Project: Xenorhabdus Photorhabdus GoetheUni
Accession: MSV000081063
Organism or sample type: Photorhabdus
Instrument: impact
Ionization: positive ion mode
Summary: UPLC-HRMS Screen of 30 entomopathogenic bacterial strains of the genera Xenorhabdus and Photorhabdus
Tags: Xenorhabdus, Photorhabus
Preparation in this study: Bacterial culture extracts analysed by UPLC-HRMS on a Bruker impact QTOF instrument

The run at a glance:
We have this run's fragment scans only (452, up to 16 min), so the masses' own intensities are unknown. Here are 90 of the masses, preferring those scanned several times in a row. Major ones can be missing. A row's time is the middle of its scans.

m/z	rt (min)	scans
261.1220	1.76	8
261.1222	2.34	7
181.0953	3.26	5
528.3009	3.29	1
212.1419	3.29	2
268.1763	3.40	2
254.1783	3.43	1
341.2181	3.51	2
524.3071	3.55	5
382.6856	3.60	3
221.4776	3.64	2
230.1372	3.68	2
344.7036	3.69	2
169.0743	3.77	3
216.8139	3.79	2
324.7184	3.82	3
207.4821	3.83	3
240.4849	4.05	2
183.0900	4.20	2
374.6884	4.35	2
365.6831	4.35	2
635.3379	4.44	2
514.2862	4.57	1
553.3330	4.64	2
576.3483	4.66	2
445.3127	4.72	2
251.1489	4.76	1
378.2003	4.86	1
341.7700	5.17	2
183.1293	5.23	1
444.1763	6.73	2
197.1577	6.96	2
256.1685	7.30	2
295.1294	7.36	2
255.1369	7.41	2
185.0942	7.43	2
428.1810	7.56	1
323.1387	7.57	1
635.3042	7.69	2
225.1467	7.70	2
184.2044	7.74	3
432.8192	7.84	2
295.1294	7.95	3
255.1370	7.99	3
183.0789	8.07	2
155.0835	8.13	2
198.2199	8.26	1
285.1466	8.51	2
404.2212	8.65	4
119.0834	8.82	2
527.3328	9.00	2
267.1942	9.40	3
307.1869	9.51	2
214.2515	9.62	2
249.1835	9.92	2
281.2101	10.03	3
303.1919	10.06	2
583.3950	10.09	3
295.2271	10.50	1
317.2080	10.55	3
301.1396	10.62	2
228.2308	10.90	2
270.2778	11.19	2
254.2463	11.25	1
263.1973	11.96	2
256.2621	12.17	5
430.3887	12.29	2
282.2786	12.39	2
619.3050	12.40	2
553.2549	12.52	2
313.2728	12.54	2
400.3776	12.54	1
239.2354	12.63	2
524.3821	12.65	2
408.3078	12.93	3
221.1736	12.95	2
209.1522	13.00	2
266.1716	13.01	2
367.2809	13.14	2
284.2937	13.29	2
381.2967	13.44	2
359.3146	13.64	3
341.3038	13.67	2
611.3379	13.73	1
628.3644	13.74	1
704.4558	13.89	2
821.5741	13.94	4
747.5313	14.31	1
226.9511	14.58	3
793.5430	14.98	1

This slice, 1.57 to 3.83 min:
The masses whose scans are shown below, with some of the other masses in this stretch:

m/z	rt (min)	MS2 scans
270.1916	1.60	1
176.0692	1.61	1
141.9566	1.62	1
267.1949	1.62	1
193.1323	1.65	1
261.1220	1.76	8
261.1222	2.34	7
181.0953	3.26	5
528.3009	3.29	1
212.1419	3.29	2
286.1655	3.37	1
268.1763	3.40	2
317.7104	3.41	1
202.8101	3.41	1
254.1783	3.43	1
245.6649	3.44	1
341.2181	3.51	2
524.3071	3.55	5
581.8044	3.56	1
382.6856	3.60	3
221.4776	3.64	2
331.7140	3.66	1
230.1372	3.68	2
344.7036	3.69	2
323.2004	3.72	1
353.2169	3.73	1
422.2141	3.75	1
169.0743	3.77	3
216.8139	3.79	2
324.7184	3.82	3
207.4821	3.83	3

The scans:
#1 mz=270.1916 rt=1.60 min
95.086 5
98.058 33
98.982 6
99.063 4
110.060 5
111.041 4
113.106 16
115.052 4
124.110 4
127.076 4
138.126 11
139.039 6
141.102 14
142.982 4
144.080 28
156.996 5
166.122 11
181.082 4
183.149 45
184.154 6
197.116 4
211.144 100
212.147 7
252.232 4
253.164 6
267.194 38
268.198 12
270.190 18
Likely formula C12H23N5O2 ([M+H]+, ion C12H24N5O2+). (p = 0.95).
Chance of each structure for C12H23N5O2 [M+H]+:
  cyclo(L-Leu-Arg), CC(C)CC1NC(=O)C(CCCNC(=N)N)NC1=O (0.49)
  CCC(C)C1NC(=O)C(CCCNC(=N)N)NC1=O (in silico) (0.07)
  none of these (0.44)
Peak assignments:
  95.086 C7H11+ (loss of C5H13N5O2)
  98.058 C5H8NO+ (loss of C7H16N4O)
  110.060 C6H8NO+ (loss of C6H16N4O)
  113.106 C6H13N2+ (loss of C6H11N3O2)
  124.110 C8H14N+ (loss of C4H10N4O2)
  138.126 C9H16N+ (loss of C3H8N4O2)
  141.102 C7H13N2O+ (loss of C5H11N3O)
  144.080 C10H10N+
  166.122 C10H16NO+ (loss of C2H8N4O)
  183.149 C10H19N2O+ (loss of C2H5N3O)
  211.144 C11H19N2O2+ (loss of CH5N3)
  253.164 C12H21N4O2+ (loss of NH3)
  270.190 C12H24N5O2+ precursor

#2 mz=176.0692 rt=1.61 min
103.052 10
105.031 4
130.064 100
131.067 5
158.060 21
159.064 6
Likely formula C10H9NO2 ([M+H]+, ion C10H10NO2+). (p = 0.90).
Peak assignments:
  103.052 C8H7+ (loss of C2H3NO2)
  105.031 C7H5O+ (loss of C3H5NO)
  130.064 C9H8N+ (loss of CH2O2)
  158.060 C10H8NO+ (loss of H2O)

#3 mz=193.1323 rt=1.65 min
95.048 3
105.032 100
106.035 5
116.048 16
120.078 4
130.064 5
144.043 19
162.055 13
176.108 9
Likely formula C11H16N2O ([M+H]+, ion C11H17N2O+). (p = 0.90). Class: Benzene and substituted derivatives.
Chance of each structure for C11H16N2O [M+H]+:
  Aminobutyl benzamide, NCCCCNC(=O)c1ccccc1 (0.26)
  none of these (0.74)
Peak assignments:
  105.032 C7H5O+ (loss of C4H12N2)
  116.048 C8H6N+
  130.064 C9H8N+

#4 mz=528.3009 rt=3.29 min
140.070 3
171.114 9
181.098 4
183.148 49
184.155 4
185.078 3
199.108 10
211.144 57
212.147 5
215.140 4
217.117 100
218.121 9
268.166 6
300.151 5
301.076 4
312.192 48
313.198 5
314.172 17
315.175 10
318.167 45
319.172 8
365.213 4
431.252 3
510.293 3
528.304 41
Likely formula C24H41N5O8 ([M+H]+, ion C24H42N5O8+). (p = 0.96).
Chance of each structure for C24H41N5O8 [M+H]+:
  CC(C)CC(NC(=O)C1CCCN1)C(=O)NC(C(=O)N1CCCC1C(=O)NC(C(=O)O)C(C)O)C(C)O (in silico) (0.13)
  CCC(C)C(NC(=O)C1CCCN1)C(=O)NC(C(=O)N1CCCC1C(=O)NC(C(=O)O)C(C)O)C(C)O (in silico) (0.05)
  none of these (0.82)
Peak assignments:
  171.114 C13H15+
  183.148 C10H19N2O+
  215.140 C15H19O+
  217.117 C9H17N2O4+
  268.166 C18H22NO+
  301.076 C10H13N4O7+
  312.192 C15H26N3O4+
  528.304 C24H42N5O8+ precursor

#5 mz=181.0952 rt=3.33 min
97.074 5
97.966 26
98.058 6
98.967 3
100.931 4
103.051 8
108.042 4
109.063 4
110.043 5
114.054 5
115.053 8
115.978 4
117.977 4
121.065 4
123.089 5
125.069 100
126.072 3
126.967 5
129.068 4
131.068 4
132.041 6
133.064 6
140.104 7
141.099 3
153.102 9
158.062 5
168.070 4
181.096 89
Best ion formula, uncertain: C9H13N2O2+. This scan alone may not settle the call. (p = 0.75).
Peak assignments:
  97.074 C5H9N2+ (loss of C4H4O2)
  98.058 C5H8NO+ (loss of C4H5NO)
  103.051 C3H7N2O2+ (loss of C6H6)
  114.054 C5H8NO2+ (loss of C4H5N)
  123.089 C7H11N2+ (loss of C2H2O2)
  125.069 C6H9N2O+ (loss of C3H4O)
  153.102 C8H13N2O+ (loss of CO)
  181.096 C9H13N2O2+ precursor

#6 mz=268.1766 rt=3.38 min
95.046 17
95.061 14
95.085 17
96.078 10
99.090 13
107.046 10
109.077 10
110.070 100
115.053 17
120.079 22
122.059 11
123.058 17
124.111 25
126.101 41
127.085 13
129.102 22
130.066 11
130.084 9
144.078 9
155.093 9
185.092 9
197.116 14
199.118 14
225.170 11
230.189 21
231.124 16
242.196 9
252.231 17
Precursor loses HNCO to 225.170. Low-mass fragments fit 99.090 C5H11N2+, 95.085 C7H11+, 95.061 C5H7N2+. Ranked ion formulas (unconfirmed): C12H22N5O2+, score 0.16.

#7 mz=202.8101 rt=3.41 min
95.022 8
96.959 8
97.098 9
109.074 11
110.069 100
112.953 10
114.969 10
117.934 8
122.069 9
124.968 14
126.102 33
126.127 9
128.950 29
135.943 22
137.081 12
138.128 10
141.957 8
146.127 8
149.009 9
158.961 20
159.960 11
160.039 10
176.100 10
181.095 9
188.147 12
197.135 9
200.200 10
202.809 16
Not annotated.

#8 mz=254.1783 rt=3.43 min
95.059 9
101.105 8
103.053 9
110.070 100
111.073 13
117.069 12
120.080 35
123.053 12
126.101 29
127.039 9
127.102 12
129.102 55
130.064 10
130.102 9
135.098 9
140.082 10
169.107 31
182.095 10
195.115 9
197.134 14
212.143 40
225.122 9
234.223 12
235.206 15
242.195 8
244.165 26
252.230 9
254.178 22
Unassigned.

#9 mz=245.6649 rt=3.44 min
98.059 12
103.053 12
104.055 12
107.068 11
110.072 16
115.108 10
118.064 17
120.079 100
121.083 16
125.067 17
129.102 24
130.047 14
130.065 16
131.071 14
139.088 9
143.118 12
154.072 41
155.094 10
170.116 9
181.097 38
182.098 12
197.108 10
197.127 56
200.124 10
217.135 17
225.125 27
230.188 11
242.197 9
Unknown.

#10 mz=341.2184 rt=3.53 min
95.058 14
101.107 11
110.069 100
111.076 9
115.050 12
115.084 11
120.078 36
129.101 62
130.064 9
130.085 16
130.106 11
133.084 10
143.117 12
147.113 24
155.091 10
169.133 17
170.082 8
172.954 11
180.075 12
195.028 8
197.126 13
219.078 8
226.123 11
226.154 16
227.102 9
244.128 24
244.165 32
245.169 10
Tentatively prolylprolyllysine, NCCCCC(NC(=O)C1CCCN1C(=O)C1CCCN1)C(=O)O or a related isomer (C16H28N4O4, [M+H]+). This scan alone may not settle the call. (p = 0.60).
Chance of each structure for C16H28N4O4 [M+H]+:
  prolylprolyllysine, NCCCCC(NC(=O)C1CCCN1C(=O)C1CCCN1)C(=O)O (0.07)
  Pro-Lys-Pro, NCCCCC(NC(=O)C1CCCN1)C(=O)N1CCCC1C(=O)O (0.06)
  none of these (0.87)
Peak assignments:
  95.058 C5H7N2+
  101.107 C5H13N2+
  110.069 C5H8N3+
  115.050 C4H7N2O2+
  115.084 C5H11N2O+
  120.078 C8H10N+
  129.101 C6H13N2O+
  130.064 C9H8N+
  130.085 C6H12NO2+
  143.117 C7H15N2O+ (loss of C9H14N2O3)
  147.113 C6H15N2O2+ (loss of C10H14N2O2)
  155.091 C6H11N4O+ (loss of C10H18O3)
  169.133 C9H17N2O+ (loss of C7H12N2O3)
  180.075 C8H10N3O2+ (loss of C8H19NO2)
  197.126 C10H17N2O2+ (loss of C6H12N2O2)
  226.123 C15H16NO+
  226.154 C11H20N3O2+ (loss of C5H9NO2)
  227.102 C10H15N2O4+ (loss of C6H14N2)
  244.165 C11H22N3O3+ (loss of C5H7NO)

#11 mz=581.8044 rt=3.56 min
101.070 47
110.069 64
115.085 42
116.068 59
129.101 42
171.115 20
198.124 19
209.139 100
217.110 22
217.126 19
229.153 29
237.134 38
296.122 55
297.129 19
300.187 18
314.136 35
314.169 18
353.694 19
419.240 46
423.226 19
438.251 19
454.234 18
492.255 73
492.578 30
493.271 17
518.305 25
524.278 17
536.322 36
Low-mass fragments fit 116.068 C5H10NO2+, 115.085 C5H11N2O+, 101.070 C4H9N2O+.

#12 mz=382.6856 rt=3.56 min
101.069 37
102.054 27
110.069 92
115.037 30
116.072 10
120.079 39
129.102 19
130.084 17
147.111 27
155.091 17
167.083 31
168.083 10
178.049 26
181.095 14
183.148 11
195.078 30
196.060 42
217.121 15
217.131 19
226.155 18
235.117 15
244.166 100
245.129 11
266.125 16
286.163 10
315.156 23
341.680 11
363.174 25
Low-mass fragments fit 102.054 C4H8NO2+, 101.069 C4H9N2O+.

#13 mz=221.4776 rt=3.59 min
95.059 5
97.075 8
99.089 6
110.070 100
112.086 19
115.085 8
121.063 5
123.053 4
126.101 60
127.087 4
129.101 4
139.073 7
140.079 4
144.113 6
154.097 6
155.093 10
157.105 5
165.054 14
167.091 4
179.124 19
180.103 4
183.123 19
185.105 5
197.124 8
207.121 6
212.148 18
Unassigned.

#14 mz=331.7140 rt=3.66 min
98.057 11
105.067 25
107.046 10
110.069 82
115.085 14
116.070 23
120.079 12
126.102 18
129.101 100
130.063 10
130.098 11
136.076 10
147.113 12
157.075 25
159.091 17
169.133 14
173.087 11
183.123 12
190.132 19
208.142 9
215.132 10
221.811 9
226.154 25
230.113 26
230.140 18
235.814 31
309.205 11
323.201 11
Low-mass fragments fit 116.070 C5H10NO2+, 115.085 C5H11N2O+.

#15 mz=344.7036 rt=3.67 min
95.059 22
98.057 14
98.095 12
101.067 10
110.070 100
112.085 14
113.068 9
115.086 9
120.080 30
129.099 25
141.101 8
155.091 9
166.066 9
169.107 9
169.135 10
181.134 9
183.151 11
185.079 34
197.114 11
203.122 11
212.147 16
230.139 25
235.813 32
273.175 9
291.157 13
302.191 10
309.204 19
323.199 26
Low-mass fragments fit 115.086 C5H11N2O+, 98.095 C6H12N+.

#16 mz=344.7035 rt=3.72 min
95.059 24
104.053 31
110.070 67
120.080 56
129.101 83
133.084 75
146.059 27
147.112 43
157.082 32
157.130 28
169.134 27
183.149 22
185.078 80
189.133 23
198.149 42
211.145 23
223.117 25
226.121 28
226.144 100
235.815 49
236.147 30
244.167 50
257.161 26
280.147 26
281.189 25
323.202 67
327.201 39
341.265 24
Not annotated.

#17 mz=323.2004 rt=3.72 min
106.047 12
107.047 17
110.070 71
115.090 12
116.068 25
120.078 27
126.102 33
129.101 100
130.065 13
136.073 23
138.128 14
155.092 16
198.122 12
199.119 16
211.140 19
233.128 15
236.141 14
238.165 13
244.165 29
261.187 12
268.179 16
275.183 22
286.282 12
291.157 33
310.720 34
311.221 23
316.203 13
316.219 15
Low-mass fragments fit 138.128 C9H16N+, 116.068 C5H10NO2+, 106.047 C3H8NO3+.

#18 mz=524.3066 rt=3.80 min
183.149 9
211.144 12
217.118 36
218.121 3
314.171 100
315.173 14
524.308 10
Likely formula C25H41N5O7 ([M+H]+, ion C25H42N5O7+). (p = 0.99). Class: Polypeptides.
Chance of each structure for C25H41N5O7 [M+H]+:
  CCC(C)C(NC(=O)C1CCCN1)C(=O)N1CCCC1C(=O)N1CCCC1C(=O)NC(C(=O)O)C(C)O (in silico) (0.16)
  CC(C)CC(NC(=O)C1CCCN1)C(=O)N1CCCC1C(=O)N1CCCC1C(=O)NC(C(=O)O)C(C)O (in silico) (0.08)
  none of these (0.76)
Peak assignments:
  183.149 C10H19N2O+
  217.118 C9H17N2O4+
  524.308 C25H42N5O7+ precursor

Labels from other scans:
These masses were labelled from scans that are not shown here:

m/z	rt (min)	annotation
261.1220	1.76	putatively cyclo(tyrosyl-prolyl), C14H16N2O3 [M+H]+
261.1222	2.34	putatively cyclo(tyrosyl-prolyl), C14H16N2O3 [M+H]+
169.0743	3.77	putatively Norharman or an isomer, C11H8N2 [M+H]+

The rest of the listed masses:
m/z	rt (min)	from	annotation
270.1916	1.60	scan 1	probably C12H23N5O2 [M+H]+
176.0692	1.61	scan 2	probably C10H9NO2 [M+H]+
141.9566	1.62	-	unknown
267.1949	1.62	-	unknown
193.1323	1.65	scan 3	probably C11H16N2O [M+H]+
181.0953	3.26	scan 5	tentatively C9H13N2O2+
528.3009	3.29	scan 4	probably C24H41N5O8 [M+H]+
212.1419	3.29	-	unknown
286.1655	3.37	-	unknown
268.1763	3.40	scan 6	unknown
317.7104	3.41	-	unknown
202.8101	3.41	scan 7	unknown
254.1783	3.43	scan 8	unknown
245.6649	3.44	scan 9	unknown
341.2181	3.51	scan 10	tentatively prolylprolyllysine or an isomer, C16H28N4O4 [M+H]+
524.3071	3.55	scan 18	probably C25H41N5O7 [M+H]+
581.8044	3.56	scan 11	unknown
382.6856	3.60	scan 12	unknown
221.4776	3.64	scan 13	unknown
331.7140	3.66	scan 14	unknown
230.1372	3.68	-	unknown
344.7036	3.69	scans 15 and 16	unknown
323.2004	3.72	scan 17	unknown
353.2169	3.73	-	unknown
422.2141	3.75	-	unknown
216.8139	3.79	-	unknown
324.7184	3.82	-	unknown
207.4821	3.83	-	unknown